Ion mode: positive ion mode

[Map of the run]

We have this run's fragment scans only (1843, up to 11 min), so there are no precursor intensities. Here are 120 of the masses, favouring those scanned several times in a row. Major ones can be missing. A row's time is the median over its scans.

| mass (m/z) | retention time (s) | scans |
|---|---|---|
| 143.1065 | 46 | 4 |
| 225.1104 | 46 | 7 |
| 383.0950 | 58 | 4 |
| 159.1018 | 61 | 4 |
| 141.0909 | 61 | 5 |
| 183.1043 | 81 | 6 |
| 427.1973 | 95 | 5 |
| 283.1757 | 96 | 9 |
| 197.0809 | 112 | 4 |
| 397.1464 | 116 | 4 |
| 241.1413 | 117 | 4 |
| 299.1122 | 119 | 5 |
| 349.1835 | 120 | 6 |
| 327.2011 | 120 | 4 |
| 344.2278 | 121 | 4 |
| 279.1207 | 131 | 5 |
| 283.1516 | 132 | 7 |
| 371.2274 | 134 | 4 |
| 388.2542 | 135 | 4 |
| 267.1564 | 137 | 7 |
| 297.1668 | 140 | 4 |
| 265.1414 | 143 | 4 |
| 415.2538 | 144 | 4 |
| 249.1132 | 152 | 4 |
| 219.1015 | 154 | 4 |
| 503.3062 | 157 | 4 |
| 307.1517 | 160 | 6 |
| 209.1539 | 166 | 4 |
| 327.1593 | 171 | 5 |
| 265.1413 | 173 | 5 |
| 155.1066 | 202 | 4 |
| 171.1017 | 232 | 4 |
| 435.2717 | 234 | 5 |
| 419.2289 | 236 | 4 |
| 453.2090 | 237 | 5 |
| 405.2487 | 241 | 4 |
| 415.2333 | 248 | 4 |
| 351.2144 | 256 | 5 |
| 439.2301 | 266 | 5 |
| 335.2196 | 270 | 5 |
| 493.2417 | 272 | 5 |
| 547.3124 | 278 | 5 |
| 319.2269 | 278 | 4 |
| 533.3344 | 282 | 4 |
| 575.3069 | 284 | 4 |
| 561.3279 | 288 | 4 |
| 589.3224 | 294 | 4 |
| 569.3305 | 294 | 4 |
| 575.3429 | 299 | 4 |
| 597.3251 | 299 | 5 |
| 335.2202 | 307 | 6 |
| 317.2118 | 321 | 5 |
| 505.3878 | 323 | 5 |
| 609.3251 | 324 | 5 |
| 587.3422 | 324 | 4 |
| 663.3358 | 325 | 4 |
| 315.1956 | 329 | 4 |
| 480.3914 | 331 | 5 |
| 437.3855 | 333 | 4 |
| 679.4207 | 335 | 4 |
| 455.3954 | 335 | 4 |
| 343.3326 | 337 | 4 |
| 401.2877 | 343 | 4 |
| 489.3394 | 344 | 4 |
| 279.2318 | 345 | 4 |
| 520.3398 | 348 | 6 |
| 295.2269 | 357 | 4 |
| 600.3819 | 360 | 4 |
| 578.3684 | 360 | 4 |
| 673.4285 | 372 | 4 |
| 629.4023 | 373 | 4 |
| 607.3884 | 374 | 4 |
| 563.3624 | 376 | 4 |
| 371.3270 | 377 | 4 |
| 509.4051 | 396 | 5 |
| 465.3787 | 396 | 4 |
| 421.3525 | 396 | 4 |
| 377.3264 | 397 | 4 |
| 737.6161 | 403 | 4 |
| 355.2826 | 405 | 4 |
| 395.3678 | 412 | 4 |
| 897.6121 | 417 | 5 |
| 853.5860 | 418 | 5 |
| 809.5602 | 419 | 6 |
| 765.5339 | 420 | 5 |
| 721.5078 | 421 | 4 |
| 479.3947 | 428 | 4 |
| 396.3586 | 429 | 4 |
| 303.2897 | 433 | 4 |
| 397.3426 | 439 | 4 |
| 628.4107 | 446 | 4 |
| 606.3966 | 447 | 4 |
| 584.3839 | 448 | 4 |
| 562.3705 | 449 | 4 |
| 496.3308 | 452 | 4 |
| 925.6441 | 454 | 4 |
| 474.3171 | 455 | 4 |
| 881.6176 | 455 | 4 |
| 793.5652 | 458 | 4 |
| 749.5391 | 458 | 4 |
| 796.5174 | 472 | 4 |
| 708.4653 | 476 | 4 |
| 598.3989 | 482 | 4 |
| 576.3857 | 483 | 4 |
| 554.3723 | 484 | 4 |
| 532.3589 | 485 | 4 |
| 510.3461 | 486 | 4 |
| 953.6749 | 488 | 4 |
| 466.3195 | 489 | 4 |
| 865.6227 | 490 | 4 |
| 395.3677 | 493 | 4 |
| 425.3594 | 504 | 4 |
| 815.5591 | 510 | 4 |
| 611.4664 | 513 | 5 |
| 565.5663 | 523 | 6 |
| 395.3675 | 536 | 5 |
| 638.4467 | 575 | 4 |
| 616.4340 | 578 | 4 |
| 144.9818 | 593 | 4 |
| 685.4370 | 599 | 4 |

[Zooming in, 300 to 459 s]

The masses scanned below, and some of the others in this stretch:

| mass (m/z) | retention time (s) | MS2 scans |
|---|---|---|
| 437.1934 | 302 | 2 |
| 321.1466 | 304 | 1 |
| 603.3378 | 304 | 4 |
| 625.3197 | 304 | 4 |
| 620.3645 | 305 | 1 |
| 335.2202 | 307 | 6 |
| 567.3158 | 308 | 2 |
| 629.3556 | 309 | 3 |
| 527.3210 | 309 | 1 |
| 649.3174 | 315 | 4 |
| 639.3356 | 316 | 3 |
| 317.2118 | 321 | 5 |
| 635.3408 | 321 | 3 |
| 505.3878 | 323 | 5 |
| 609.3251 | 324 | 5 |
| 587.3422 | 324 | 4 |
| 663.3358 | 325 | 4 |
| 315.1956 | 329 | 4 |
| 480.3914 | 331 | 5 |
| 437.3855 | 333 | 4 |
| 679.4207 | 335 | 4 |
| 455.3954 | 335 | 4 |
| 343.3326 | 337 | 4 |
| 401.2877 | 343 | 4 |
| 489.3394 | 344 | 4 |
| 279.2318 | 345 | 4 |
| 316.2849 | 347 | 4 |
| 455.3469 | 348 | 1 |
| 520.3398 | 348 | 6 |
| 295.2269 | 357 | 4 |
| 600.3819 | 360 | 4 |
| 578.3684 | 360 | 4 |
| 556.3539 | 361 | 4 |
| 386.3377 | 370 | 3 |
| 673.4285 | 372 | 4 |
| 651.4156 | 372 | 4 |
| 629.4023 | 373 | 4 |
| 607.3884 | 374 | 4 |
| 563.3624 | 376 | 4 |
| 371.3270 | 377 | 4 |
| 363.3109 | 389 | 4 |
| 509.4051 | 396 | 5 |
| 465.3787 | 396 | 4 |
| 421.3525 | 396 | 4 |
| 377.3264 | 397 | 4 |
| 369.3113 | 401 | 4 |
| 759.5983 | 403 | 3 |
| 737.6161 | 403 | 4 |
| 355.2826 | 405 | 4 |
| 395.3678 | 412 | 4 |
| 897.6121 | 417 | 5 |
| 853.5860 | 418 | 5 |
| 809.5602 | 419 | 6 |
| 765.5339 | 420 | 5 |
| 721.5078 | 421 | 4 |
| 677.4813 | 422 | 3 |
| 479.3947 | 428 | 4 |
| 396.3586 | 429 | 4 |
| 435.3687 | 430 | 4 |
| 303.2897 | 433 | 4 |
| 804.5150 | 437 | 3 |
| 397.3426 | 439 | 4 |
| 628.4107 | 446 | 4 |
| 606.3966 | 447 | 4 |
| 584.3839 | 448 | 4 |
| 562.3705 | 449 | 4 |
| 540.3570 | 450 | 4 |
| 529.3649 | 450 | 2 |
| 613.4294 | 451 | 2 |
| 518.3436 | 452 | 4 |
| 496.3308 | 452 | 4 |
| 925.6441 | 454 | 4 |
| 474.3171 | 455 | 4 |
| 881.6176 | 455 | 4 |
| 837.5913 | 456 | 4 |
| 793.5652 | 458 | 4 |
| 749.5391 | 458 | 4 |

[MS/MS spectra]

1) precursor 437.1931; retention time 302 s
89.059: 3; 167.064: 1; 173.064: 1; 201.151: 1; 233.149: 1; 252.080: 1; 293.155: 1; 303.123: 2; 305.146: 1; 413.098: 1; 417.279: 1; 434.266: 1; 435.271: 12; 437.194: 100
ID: Best ion formula, uncertain: C24H30NaO6+. A better scan would help confirm this.

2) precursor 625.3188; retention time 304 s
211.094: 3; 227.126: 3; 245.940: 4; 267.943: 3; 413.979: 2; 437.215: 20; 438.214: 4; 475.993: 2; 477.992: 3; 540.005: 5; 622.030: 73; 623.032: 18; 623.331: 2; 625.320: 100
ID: Best ion formula, uncertain: C30H50NaO12+. Another ion of the same compound would help confirm this.

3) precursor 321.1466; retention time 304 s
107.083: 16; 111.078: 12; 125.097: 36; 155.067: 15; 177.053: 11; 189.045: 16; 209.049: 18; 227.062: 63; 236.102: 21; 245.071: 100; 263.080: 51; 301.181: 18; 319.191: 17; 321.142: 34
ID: Unknown.

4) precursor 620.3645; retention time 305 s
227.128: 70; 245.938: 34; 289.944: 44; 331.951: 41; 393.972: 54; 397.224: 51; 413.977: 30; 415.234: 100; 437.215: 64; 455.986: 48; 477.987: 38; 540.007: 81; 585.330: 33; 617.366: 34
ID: Ion formula C30H54NO12+; adduct and structure open. A better scan would help confirm this. Much of the strong signal is not assigned to this ion.

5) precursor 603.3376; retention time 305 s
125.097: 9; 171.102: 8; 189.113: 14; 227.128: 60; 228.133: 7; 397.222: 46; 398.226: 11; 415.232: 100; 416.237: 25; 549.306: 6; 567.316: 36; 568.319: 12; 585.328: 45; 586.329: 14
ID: Best ion formula, uncertain: C30H51O12+.
Fragment ions:
125.097 = C8H13O+
171.102 = C9H15O3+
227.128 = C12H19O4+
397.222 = C21H33O7+
415.232 = C21H35O8+
549.306 = C30H45O9+ (loss of 3 H2O)
567.316 = C30H47O10+ (loss of 2 H2O)
585.328 = C30H49O11+ (loss of H2O)

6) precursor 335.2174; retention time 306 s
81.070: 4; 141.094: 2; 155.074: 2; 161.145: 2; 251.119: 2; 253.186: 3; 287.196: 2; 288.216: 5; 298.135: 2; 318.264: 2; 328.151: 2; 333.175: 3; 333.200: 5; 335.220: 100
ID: Best ion formula, uncertain: C18H32NaO4+. A better scan would help confirm this.

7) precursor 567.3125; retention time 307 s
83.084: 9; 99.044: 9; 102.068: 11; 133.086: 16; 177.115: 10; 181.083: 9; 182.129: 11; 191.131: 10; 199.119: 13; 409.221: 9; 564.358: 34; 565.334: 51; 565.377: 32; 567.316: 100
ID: Low-mass fragments fit 133.086 C6H13O3+. Often a marker: 133.086 (polyethylene glycol unit); isomers are possible.

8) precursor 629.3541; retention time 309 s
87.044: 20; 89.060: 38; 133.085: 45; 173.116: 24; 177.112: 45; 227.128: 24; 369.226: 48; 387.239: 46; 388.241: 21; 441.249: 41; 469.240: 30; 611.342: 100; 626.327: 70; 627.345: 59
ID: Precursor loses H2O to 611.342. Low-mass fragments fit 133.085 C6H13O3+, 89.060 C4H9O2+, 87.044 C4H7O2+. Often a marker: 133.085 (polyethylene glycol unit), 89.060 (polyethylene glycol unit); isomers are possible.

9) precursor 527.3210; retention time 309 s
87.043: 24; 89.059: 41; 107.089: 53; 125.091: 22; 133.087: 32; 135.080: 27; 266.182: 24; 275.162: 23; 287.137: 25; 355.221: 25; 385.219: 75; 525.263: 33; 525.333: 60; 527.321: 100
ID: Best ion formula, uncertain: C28H47O9+. A better scan would help confirm this.

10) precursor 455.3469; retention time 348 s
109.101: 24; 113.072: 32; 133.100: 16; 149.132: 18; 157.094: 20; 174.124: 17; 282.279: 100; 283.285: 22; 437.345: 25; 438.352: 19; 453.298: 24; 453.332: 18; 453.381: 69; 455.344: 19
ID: Low-mass fragments fit 149.132 C11H17+, 109.101 C8H13+.

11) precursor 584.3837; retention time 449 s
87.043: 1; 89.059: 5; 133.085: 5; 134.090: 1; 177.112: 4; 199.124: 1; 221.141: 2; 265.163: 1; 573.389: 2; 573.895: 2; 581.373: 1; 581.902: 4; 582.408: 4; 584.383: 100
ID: Low-mass fragments fit 89.059 C4H9O2+. Often a marker: 89.059 (polyethylene glycol unit); isomers are possible.

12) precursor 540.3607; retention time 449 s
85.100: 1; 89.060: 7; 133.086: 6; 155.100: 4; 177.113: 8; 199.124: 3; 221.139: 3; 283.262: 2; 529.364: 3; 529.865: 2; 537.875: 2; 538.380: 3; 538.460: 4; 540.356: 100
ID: Low-mass fragments fit 133.086 C6H13O3+, 89.060 C4H9O2+. Often a marker: 133.086 (polyethylene glycol unit), 89.060 (polyethylene glycol unit); isomers are possible.

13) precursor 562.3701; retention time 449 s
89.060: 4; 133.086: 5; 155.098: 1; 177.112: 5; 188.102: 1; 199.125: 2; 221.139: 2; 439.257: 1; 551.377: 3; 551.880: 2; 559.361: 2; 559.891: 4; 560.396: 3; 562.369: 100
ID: Low-mass fragments fit 133.086 C6H13O3+, 89.060 C4H9O2+. Often a marker: 133.086 (polyethylene glycol unit), 89.060 (polyethylene glycol unit); isomers are possible.

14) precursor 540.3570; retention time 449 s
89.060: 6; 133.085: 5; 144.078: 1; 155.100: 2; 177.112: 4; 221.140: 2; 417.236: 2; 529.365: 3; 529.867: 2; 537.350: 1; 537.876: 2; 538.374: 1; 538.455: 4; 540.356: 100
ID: Low-mass fragments fit 89.060 C4H9O2+. Often a marker: 89.060 (polyethylene glycol unit); isomers are possible.

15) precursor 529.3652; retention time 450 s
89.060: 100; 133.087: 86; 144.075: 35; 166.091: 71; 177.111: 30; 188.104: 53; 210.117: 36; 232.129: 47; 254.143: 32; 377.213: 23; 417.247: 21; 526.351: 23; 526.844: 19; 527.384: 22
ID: Low-mass fragments fit 89.060 C4H9O2+. Often a marker: 89.060 (polyethylene glycol unit); isomers are possible.

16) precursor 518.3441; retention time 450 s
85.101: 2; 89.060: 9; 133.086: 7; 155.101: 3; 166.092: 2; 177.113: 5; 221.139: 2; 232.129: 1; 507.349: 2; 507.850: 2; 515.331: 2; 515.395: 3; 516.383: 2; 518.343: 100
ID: Low-mass fragments fit 133.086 C6H13O3+, 89.060 C4H9O2+, 85.101 C6H13+. Often a marker: 133.086 (polyethylene glycol unit), 89.060 (polyethylene glycol unit); isomers are possible.

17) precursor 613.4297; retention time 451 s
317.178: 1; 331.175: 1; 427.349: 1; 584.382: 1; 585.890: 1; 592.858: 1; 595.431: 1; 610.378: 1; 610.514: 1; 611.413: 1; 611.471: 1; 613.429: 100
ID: Best ion formula, uncertain: C32H62NaO9+. A better scan would help confirm this.

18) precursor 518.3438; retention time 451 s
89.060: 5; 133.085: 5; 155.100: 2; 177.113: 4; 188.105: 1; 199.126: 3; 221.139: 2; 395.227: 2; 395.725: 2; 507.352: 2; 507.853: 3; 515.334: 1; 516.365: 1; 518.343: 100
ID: Low-mass fragments fit 89.060 C4H9O2+. Often a marker: 89.060 (polyethylene glycol unit); isomers are possible.

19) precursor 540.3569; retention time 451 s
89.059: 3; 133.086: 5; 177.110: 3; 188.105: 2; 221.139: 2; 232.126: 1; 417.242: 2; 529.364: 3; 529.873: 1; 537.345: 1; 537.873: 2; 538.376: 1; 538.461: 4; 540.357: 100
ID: Low-mass fragments fit 133.086 C6H13O3+, 89.059 C4H9O2+. Often a marker: 133.086 (polyethylene glycol unit), 89.059 (polyethylene glycol unit); isomers are possible.

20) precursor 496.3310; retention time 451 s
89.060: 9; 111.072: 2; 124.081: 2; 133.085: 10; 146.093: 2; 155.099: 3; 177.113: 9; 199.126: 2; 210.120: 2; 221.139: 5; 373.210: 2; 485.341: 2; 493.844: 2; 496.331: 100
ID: Low-mass fragments fit 89.060 C4H9O2+. Often a marker: 89.060 (polyethylene glycol unit); isomers are possible.

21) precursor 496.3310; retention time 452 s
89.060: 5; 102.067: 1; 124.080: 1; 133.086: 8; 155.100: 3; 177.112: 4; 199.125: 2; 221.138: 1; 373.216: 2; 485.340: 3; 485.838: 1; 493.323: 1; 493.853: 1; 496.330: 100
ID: Low-mass fragments fit 133.086 C6H13O3+, 89.060 C4H9O2+. Often a marker: 133.086 (polyethylene glycol unit), 89.060 (polyethylene glycol unit); isomers are possible.

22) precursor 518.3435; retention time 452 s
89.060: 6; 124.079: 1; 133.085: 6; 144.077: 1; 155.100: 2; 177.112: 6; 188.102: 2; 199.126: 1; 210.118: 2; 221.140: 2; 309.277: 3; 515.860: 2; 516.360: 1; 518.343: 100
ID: Candidate ion formulas, none certain: C25H48N3O8+ 0.08. Low-mass fragments fit 89.060 C4H9O2+. Often a marker: 89.060 (polyethylene glycol unit); isomers are possible.

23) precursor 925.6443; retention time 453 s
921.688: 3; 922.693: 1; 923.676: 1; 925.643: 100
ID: Best ion formula, uncertain: C46H94NaO16+. Another ion of the same compound would help confirm this.

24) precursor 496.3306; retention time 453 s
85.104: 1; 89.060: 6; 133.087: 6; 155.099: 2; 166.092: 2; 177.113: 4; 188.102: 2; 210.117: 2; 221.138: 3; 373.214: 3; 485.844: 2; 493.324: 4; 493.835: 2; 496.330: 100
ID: Best ion formula, uncertain: C24H50NO7S+.

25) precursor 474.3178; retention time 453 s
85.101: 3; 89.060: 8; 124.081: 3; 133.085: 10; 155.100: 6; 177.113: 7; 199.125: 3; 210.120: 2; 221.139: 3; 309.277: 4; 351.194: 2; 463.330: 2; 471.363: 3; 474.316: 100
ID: Low-mass fragments fit 85.101 C6H13+.

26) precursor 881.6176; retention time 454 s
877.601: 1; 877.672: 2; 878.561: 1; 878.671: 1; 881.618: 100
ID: Best ion formula, uncertain: C44H90NaO15+. Another ion of the same compound would help confirm this.

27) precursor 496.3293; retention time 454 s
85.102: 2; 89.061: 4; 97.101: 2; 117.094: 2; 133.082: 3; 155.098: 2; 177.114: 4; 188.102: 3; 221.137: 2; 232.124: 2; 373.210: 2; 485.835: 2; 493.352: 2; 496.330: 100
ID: Low-mass fragments fit 97.101 C7H13+, 85.102 C6H13+.

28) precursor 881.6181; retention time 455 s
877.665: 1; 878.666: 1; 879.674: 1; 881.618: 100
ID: Best ion formula, uncertain: C44H90NaO15+. Another ion of the same compound would help confirm this.

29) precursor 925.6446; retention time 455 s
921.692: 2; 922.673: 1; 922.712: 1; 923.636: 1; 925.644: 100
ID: Best ion formula, uncertain: C46H94NaO16+. Another ion of the same compound would help confirm this.

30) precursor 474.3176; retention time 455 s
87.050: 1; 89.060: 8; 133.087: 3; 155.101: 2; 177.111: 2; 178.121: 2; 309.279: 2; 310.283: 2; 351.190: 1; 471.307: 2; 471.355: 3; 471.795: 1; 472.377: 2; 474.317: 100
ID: Low-mass fragments fit 89.060 C4H9O2+. Often a marker: 89.060 (polyethylene glycol unit); isomers are possible.

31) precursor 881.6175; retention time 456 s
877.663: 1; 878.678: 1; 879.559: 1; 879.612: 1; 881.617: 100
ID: Best ion formula, uncertain: C44H90NaO15+. Another ion of the same compound would help confirm this.

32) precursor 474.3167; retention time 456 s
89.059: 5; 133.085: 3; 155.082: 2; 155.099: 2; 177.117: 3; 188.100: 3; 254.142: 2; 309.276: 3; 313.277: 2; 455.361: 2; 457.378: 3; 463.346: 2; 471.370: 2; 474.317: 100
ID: Low-mass fragments fit 155.082 C7H11N2O2+.

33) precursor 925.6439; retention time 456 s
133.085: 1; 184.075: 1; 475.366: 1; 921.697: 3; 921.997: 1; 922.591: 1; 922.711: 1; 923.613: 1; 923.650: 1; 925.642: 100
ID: Best ion formula, uncertain: C46H94NaO16+. Another ion of the same compound would help confirm this.

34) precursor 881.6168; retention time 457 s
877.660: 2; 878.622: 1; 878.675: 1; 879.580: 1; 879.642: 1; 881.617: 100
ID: Best ion formula, uncertain: C44H90NaO15+. Another ion of the same compound would help confirm this.

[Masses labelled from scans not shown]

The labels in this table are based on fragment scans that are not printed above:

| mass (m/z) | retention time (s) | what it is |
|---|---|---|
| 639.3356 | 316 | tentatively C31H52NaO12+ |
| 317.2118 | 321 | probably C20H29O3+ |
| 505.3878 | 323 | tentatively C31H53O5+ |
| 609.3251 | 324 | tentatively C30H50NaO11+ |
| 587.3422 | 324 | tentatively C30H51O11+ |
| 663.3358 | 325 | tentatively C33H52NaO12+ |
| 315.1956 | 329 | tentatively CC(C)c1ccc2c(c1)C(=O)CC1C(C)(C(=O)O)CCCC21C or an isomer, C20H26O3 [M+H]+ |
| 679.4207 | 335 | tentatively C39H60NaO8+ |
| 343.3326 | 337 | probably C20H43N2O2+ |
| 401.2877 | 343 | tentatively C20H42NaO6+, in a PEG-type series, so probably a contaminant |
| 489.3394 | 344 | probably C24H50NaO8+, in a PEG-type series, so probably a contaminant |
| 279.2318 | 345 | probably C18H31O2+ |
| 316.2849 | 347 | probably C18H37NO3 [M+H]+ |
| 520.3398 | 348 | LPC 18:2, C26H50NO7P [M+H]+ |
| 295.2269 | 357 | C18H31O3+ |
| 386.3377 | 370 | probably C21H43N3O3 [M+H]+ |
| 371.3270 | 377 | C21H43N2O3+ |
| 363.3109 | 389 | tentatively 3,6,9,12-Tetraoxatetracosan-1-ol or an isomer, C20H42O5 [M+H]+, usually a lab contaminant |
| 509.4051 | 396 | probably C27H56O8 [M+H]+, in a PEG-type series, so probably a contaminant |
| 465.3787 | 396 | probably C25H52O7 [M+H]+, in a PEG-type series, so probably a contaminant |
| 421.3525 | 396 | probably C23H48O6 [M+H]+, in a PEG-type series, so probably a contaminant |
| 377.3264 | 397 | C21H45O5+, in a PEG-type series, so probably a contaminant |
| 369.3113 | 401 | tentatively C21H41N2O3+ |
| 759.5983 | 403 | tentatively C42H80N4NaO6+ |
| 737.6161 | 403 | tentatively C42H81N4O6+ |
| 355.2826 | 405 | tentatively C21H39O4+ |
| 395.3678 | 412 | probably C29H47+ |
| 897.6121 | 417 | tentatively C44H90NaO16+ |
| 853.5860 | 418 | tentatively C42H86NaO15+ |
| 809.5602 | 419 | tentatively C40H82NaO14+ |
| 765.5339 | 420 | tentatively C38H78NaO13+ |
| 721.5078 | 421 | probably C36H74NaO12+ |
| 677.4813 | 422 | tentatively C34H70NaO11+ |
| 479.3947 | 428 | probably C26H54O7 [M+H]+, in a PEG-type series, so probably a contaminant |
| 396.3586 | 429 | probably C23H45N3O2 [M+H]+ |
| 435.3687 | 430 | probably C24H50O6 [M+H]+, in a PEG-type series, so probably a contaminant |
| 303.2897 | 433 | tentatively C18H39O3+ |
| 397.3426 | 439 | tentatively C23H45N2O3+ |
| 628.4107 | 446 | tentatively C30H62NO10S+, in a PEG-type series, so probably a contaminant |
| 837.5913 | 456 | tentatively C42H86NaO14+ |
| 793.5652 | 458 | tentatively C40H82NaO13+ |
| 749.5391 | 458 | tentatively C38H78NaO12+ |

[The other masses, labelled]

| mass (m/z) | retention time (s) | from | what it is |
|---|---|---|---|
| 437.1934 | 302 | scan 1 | tentatively C24H30NaO6+ |
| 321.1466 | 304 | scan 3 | unknown |
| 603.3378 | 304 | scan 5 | tentatively C30H51O12+ |
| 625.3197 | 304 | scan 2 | tentatively C30H50NaO12+ |
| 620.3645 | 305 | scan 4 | probably C30H54NO12+ (the spectrum may be mixed) |
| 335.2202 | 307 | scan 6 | tentatively C18H32NaO4+ |
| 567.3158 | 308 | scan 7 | unknown |
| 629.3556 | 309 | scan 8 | unknown |
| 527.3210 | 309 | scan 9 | tentatively C28H47O9+ |
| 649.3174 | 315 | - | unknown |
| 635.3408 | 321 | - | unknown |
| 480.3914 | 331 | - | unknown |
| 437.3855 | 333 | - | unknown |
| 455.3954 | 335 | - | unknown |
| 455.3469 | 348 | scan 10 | unknown |
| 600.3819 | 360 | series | likely an ethoxylated polymer, one of a series 44.026 Da apart in neutral mass |
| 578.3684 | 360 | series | likely an ethoxylated polymer, one of a series 44.026 Da apart in neutral mass |
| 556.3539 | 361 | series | likely an ethoxylated polymer, one of a series 44.026 Da apart in neutral mass |
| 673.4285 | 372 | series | likely an ethoxylated polymer, one of a series 44.026 Da apart in neutral mass |
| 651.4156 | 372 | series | likely an ethoxylated polymer, one of a series 44.026 Da apart in neutral mass |
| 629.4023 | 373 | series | likely an ethoxylated polymer, one of a series 44.026 Da apart in neutral mass |
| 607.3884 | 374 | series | likely an ethoxylated polymer, one of a series 44.026 Da apart in neutral mass |
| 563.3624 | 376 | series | likely an ethoxylated polymer, one of a series 44.026 Da apart in neutral mass |
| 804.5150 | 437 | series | likely an ethoxylated polymer, one of a series 44.026 Da apart in neutral mass |
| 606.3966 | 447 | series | likely an ethoxylated polymer, one of a series 44.026 Da apart in neutral mass |
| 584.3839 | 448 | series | likely an ethoxylated polymer, one of a series 44.026 Da apart in neutral mass |
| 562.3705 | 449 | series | likely an ethoxylated polymer, one of a series 44.026 Da apart in neutral mass |
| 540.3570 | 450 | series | likely an ethoxylated polymer, one of a series 44.026 Da apart in neutral mass |
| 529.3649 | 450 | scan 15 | unknown |
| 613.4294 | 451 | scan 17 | tentatively C32H62NaO9+ |
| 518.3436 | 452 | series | likely an ethoxylated polymer, one of a series 44.026 Da apart in neutral mass |
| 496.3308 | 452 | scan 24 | tentatively C24H50NO7S+, in a PEG-type series, so probably a contaminant |
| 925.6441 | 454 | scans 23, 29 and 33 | tentatively C46H94NaO16+ |
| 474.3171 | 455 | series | likely an ethoxylated polymer, one of a series 44.026 Da apart in neutral mass |
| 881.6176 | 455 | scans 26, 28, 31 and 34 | tentatively C44H90NaO15+ |